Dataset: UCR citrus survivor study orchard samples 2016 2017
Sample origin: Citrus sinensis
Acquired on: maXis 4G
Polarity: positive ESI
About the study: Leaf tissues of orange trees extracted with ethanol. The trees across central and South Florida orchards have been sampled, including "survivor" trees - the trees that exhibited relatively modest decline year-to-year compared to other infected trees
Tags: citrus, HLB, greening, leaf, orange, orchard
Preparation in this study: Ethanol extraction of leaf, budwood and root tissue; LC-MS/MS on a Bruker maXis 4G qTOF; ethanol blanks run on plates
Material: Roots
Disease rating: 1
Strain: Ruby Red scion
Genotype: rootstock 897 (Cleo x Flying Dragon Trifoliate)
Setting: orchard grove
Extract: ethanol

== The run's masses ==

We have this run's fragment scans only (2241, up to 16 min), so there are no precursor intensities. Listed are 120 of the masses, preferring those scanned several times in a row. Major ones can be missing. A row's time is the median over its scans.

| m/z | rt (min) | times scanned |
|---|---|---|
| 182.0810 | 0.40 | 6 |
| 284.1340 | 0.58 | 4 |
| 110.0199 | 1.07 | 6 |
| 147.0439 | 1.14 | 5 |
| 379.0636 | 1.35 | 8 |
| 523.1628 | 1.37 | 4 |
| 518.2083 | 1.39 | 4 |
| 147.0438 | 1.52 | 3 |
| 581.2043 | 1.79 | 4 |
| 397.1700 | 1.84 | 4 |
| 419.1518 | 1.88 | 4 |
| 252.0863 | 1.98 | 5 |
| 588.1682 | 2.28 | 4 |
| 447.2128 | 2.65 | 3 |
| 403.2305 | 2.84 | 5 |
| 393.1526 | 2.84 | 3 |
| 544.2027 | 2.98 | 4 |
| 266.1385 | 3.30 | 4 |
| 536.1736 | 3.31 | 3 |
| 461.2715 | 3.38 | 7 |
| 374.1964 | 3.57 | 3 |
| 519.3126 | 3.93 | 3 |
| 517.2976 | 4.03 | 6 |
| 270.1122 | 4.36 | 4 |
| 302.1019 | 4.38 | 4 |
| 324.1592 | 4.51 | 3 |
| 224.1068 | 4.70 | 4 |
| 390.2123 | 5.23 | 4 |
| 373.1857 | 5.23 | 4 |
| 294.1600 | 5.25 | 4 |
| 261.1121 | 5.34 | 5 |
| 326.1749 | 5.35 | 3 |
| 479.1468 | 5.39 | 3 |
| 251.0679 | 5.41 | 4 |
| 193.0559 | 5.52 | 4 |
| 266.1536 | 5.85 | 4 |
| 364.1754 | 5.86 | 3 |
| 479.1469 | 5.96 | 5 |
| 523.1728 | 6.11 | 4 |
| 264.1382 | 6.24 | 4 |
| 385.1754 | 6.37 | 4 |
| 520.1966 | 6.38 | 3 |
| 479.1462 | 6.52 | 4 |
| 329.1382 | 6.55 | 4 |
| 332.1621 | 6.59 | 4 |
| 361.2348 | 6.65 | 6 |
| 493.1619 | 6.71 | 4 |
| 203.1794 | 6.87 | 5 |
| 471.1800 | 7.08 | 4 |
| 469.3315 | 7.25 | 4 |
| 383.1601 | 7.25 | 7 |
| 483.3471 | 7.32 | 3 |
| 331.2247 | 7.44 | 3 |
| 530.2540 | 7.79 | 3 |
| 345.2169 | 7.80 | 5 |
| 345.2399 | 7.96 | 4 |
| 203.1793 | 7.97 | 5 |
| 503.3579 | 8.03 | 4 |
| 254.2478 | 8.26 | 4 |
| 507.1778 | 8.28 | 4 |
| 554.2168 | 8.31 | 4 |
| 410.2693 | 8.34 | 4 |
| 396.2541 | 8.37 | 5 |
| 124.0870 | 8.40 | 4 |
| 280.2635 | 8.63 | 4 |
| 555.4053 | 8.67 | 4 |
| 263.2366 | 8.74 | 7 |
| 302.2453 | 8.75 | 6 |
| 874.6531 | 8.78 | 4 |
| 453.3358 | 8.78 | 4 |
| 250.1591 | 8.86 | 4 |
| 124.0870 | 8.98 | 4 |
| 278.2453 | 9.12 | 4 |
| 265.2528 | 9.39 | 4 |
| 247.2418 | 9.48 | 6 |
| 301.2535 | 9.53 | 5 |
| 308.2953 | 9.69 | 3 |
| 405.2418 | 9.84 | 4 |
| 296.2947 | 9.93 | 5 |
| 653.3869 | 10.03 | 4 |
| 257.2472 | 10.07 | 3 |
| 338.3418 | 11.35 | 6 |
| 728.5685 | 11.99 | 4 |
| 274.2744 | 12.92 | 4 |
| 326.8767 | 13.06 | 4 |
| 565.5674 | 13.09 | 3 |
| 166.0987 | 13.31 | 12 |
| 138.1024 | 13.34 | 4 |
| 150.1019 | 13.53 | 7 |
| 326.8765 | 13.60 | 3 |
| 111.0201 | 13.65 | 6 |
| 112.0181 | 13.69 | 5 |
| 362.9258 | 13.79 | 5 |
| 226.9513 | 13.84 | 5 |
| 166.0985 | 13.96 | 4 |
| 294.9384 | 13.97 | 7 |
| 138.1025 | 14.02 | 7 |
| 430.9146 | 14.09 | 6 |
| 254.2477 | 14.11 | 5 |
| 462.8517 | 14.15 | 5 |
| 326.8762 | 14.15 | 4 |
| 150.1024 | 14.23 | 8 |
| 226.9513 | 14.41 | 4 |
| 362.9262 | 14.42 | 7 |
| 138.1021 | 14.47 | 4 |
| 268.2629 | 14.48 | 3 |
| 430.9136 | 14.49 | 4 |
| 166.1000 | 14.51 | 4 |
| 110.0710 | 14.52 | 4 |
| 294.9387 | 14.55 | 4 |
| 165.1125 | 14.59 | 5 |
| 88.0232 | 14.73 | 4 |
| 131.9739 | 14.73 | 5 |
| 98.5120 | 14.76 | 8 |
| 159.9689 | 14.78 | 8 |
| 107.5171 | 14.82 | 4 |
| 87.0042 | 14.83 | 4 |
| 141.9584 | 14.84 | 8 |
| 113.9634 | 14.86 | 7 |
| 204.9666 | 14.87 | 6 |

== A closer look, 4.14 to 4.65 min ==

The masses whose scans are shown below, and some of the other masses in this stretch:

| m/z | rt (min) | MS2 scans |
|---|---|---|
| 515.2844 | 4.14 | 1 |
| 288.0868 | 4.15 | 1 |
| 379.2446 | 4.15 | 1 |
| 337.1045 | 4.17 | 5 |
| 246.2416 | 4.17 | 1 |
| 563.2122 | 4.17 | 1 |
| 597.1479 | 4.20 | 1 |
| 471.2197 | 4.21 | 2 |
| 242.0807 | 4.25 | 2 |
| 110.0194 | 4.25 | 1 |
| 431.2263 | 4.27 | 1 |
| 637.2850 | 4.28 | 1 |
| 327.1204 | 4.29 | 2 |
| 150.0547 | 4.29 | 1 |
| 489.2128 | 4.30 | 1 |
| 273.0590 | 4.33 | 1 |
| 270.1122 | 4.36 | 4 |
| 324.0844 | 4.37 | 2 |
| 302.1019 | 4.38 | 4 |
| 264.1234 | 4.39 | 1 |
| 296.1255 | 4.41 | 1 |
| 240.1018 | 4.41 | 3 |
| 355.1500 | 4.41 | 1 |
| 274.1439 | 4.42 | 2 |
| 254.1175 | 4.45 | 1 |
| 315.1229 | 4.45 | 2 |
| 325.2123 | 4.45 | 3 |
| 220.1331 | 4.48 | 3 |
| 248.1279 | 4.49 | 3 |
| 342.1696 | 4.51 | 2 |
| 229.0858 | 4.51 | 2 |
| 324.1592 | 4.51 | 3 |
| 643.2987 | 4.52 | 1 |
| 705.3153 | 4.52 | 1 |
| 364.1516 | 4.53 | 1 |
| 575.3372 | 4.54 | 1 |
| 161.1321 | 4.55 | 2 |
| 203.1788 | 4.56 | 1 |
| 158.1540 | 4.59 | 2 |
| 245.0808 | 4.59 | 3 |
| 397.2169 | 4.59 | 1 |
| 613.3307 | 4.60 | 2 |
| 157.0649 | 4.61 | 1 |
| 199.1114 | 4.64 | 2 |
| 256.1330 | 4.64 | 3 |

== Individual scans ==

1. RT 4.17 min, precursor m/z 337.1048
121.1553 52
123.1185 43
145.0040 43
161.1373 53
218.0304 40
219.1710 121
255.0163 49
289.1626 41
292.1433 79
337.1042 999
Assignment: Composition C18H18NaO5+; not identified further. This ion alone may not settle the call.

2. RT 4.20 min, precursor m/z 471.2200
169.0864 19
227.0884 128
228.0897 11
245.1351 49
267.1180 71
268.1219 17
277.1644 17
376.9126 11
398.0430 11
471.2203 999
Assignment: Best ion formula, uncertain: C21H36NaO10+.
Chance of each structure for C21H36O10 [M+Na]+:
- CC(O)COC(=O)CCCCC(=O)OCC(C)OC(=O)CCCCC(=O)OCC(C)O (in silico), p=0.08
- CC(COC(=O)CCCCC(=O)OCCCO)OC(=O)CCCCC(=O)OCCCO (in silico), p=0.04
- not listed, p=0.88
Peak assignments:
- 169.0864 = C9H13O3+
- 227.0884 = C9H16NaO5+
- 245.1351 = C10H22NaO5+
- 277.1644 = C13H25O6+
- 471.2203 = precursor

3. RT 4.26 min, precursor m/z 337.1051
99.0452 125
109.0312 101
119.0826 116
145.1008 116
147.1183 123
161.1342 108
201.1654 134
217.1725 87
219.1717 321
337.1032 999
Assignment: Best ion formula, uncertain: C18H18NaO5+. This ion alone may not settle the call.

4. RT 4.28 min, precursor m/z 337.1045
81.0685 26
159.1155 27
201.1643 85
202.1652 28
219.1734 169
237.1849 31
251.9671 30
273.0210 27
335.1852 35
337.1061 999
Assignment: Composition C18H18NaO5+; not identified further. This ion alone may not settle the call.

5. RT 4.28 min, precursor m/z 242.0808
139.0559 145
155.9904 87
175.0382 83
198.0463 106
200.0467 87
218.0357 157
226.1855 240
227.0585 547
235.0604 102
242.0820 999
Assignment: Best ion formula, uncertain: C14H12NO3+.

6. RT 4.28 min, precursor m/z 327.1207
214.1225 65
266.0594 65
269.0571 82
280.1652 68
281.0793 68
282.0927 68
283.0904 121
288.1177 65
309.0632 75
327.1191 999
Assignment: Mass differences fit C2H6O to 281.0793.

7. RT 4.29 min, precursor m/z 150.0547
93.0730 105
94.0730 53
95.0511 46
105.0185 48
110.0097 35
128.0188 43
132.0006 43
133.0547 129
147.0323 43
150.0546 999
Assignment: Best ion formula, uncertain: C8H8NO2+.

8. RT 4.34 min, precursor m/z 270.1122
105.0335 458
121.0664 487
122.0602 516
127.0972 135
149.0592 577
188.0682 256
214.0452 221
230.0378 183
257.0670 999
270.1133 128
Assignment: Best ion formula, uncertain: C16H16NO3+. This scan alone may not settle the call. Some main peaks are unassigned, so the spectrum may be mixed.

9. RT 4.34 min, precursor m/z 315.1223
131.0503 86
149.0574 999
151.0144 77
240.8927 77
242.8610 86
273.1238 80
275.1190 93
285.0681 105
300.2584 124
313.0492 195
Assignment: Best ion formula, uncertain: C18H19O5+. This scan alone may not settle the call. Some main peaks are unassigned, so the spectrum may be mixed.

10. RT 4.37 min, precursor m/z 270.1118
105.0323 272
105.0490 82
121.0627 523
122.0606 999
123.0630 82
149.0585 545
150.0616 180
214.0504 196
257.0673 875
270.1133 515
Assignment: Best ion formula, uncertain: C16H16NO3+. This scan alone may not settle the call.

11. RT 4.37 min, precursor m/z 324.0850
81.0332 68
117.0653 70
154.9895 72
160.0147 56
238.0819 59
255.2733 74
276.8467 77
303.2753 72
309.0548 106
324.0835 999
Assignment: Composition C16H15NNaO5+; not identified further. This ion alone may not settle the call.

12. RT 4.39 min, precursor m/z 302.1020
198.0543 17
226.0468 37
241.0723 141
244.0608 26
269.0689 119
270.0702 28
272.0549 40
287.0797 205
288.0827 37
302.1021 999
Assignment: Likely formula C16H15NO5 ([M+H]+, ion C16H16NO5+).

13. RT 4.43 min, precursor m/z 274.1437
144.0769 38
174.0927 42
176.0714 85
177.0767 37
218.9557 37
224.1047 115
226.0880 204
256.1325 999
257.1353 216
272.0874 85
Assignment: Likely formula C16H19NO3 ([M+H]+, ion C16H20NO3+). This scan alone may not settle the call.
Peak assignments:
- 256.1325 = C16H18NO2+ loss of H2O

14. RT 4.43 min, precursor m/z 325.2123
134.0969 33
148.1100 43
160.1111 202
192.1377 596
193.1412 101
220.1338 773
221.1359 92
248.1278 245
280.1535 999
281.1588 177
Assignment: Likely formula C17H25NO4 ([M+NH4]+, ion C17H29N2O4+).
Chance of each structure for C17H25NO4 [M+NH4]+:
- COCC(=O)N(c1c(C)cccc1C)C(C)C(=O)OC(C)C, p=0.34
- not listed, p=0.66
Peak assignments:
- 160.1111 = C11H14N+
- 192.1377 = C12H18NO+
- 220.1338 = C13H18NO2+
- 248.1278 = C14H18NO3+
- 280.1535 = C15H22NO4+ loss of C2H7N

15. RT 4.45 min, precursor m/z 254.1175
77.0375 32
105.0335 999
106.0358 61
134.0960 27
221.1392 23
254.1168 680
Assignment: Composition C16H16NO2+; not identified further.
Peak assignments:
- 105.0335 = C7H5O+
- 254.1168 = precursor

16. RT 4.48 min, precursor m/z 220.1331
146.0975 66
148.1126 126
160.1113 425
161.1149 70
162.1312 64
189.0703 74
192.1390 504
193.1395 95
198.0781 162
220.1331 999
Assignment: Likely formula C13H17NO2 ([M+H]+, ion C13H18NO2+).

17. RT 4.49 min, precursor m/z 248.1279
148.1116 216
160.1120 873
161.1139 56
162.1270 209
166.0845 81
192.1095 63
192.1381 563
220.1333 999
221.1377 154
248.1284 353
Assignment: Composition C14H18NO3+; not identified further.
Peak assignments:
- 148.1116 = C10H14N+
- 160.1120 = C11H14N+ loss of C3H4O3
- 162.1270 = C11H16N+ loss of C3H2O3
- 192.1381 = C12H18NO+ loss of C2O2
- 220.1333 = C13H18NO2+ loss of CO
- 248.1284 = precursor

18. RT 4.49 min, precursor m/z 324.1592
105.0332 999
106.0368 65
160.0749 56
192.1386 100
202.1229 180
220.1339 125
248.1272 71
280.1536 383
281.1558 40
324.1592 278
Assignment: Best ion formula, uncertain: C20H22NO3+.
Peak assignments:
- 105.0332 = C7H5O+
- 160.0749 = C10H10NO+
- 192.1386 = C12H18NO+
- 202.1229 = C13H16NO+
- 248.1272 = C14H18NO3+ loss of C6H4
- 324.1592 = precursor

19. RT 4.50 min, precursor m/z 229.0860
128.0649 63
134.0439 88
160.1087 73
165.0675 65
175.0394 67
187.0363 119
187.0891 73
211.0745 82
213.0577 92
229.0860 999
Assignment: Best ion formula, uncertain: C14H13O3+.

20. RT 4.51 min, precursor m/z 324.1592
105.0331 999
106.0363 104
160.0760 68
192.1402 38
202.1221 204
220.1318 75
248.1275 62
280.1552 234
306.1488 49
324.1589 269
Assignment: Best ion formula, uncertain: C20H22NO3+.
Peak assignments:
- 105.0331 = C7H5O+
- 160.0760 = C10H10NO+
- 202.1221 = C13H16NO+
- 248.1275 = C14H18NO3+ loss of C6H4
- 306.1488 = C20H20NO2+ loss of H2O
- 324.1589 = precursor

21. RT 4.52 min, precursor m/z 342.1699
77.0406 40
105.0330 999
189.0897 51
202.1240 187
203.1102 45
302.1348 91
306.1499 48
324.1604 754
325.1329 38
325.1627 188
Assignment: Composition C20H24NO4+; not identified further. This ion alone may not settle the call.

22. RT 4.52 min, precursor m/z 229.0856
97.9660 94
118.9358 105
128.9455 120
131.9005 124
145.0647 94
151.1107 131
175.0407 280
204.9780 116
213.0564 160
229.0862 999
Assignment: Composition C14H13O3+; not identified further. This scan alone may not settle the call.

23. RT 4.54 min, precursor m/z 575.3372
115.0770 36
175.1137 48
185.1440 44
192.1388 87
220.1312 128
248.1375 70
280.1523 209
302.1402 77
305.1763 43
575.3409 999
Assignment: No annotation.

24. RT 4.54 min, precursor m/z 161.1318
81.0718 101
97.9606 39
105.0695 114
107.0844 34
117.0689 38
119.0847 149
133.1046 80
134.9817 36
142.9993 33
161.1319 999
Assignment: Composition C12H17+; not identified further. This scan alone may not settle the call.

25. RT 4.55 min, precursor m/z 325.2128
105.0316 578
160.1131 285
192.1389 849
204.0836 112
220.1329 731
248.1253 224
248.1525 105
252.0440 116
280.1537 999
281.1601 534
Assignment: Best ion formula, uncertain: C17H29N2O4+. This scan alone may not settle the call.
Chance of each structure for C17H25NO4 [M+NH4]+:
- COCC(=O)N(c1c(C)cccc1C)C(C)C(=O)OC(C)C, p=0.18
- not listed, p=0.82
Peak assignments:
- 192.1389 = C12H18NO+
- 220.1329 = C13H18NO2+
- 248.1525 = C14H20N2O2+•
- 280.1537 = C15H22NO4+ loss of C2H7N

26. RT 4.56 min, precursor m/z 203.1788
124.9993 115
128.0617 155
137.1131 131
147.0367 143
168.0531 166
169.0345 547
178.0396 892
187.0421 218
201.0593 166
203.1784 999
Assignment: Best ion formula, uncertain: C15H23+. This scan alone may not settle the call. Some main peaks are unassigned, so the spectrum may be mixed.

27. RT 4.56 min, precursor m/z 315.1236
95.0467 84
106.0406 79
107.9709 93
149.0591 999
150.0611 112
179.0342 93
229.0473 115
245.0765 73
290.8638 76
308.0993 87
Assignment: [M+H]+ of C18H18O5, probably Diethylene glycol dibenzoate, O=C(OCCOCCOC(=O)c1ccccc1)c1ccccc1. This scan alone may not settle the call.
Chance of each structure for C18H18O5 [M+H]+:
- Diethylene glycol dibenzoate, O=C(OCCOCCOC(=O)c1ccccc1)c1ccccc1, p=0.80
- not listed, p=0.20
Peak assignments:
- 149.0591 = C9H9O2+
- 179.0342 = C9H7O4+

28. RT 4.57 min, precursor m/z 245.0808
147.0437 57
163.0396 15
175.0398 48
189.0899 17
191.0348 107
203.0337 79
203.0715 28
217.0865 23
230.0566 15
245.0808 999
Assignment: Likely formula C14H12O4 ([M+H]+, ion C14H13O4+). Class: Coumarins and derivatives. This scan alone may not settle the call.
Peak assignments:
- 147.0437 = C9H7O2+ loss of C5H6O2
- 163.0396 = C9H7O3+ loss of C5H6O
- 189.0899 = C12H13O2+ loss of C2O2
- 203.0337 = C11H7O4+ loss of C3H6
- 217.0865 = C13H13O3+ loss of CO
- 230.0566 = C13H10O4+•
- 245.0808 = precursor

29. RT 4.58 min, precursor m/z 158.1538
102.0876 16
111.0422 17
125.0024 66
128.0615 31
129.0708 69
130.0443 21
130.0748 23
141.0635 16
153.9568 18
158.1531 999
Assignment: Best ion formula, uncertain: C9H20NO+.

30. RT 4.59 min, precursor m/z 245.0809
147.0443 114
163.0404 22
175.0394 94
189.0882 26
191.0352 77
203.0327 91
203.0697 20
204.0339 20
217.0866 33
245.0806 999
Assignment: Likely formula C14H12O4 ([M+H]+, ion C14H13O4+). Class: Coumarins and derivatives. This scan alone may not settle the call.
Peak assignments:
- 147.0443 = C9H7O2+ loss of C5H6O2
- 175.0394 = C10H7O3+ loss of C4H6O
- 203.0327 = C11H7O4+ loss of C3H6
- 203.0697 = C12H11O3+ loss of C2H2O
- 245.0806 = precursor

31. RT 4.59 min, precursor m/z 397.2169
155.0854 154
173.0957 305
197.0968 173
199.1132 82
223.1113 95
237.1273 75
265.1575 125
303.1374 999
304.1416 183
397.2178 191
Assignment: Low-mass fragments fit 155.0854 C12H11+.

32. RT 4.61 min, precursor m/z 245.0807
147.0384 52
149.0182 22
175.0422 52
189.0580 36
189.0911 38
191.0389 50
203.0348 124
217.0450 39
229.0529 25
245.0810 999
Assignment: Composition C14H13O4+; not identified further. This scan alone may not settle the call.

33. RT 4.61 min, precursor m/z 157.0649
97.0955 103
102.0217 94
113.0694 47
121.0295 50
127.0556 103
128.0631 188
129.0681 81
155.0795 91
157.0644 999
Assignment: Composition C11H9O+; not identified further. Possibly formed in the source.

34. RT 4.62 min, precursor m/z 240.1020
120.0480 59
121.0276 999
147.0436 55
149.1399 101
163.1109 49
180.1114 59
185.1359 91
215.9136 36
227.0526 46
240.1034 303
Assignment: Best ion formula, uncertain: C15H14NO2+.
Peak assignments:
- 121.0276 = C7H5O2+
- 147.0436 = C9H7O2+ loss of C6H7N
- 240.1034 = precursor

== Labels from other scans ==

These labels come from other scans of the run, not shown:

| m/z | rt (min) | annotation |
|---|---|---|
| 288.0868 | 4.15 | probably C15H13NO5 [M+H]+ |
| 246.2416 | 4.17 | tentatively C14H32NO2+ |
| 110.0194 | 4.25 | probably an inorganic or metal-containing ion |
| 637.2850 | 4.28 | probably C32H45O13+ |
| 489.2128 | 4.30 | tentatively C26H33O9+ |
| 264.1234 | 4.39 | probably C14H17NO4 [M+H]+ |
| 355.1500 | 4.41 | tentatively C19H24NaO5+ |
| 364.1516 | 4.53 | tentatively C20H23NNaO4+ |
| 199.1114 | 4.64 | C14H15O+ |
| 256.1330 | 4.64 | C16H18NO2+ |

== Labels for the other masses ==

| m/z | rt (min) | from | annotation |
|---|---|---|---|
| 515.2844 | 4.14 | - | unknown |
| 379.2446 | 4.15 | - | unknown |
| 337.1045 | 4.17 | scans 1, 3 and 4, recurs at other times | probably C18H18NaO5+ (perhaps background, or a peak's tail) |
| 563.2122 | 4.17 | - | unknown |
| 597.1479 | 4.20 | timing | probably [2M+Na]+ of the molecule that gives 288.0868 (C15H13NO5) |
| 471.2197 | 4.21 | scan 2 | tentatively C21H36NaO10+ |
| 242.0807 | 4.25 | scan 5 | tentatively C14H12NO3+ |
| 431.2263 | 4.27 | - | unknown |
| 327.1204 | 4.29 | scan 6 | unknown |
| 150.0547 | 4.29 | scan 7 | tentatively C8H8NO2+ |
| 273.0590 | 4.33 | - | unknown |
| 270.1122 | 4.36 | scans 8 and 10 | tentatively C16H16NO3+ (the spectrum may be mixed) |
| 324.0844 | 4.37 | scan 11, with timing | probably [M+Na]+ of the molecule that gives 302.1019 (C16H15NO5) |
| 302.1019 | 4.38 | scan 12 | probably C16H15NO5 [M+H]+ |
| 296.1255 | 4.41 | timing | probably [M+Na]+ of the molecule that gives 274.1439 (C16H19NO3) |
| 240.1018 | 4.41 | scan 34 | tentatively C15H14NO2+ |
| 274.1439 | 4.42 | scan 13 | probably C16H19NO3 [M+H]+ |
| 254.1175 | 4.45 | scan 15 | C16H16NO2+ |
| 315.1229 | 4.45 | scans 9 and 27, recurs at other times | likely Diethylene glycol dibenzoate, C18H18O5 [M+H]+, usually a lab contaminant (perhaps background, or a peak's tail) |
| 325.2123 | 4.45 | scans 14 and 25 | probably C17H25NO4 [M+NH4]+ |
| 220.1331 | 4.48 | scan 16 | probably C13H17NO2 [M+H]+ |
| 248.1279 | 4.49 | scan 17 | C14H18NO3+ |
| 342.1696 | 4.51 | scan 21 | probably C20H24NO4+ |
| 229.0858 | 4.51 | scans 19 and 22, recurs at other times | tentatively C14H13O3+ (perhaps background, or a peak's tail) |
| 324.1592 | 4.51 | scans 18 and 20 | tentatively C20H22NO3+ |
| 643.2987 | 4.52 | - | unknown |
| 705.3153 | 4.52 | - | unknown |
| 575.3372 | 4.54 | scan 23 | unknown |
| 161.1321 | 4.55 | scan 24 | probably C12H17+ |
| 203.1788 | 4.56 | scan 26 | tentatively C15H23+ (the spectrum may be mixed) |
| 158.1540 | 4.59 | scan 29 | tentatively C9H20NO+ |
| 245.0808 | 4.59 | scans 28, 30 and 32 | probably C14H12O4 [M+H]+ |
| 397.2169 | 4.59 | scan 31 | unknown |
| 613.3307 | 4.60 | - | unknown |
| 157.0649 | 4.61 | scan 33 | probably C11H9O+ |

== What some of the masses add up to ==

- At 4.15 min, 2 masses probably come from one molecule, C15H13NO5: 288.0868 [M+H]+ and 597.1479 [2M+Na]+.
- At 4.38 min, 2 masses probably come from one molecule, C16H15NO5: 302.1019 [M+H]+ and 324.0844 [M+Na]+.
- At 4.42 min, 2 masses probably come from one molecule, C16H19NO3: 274.1439 [M+H]+ and 296.1255 [M+Na]+.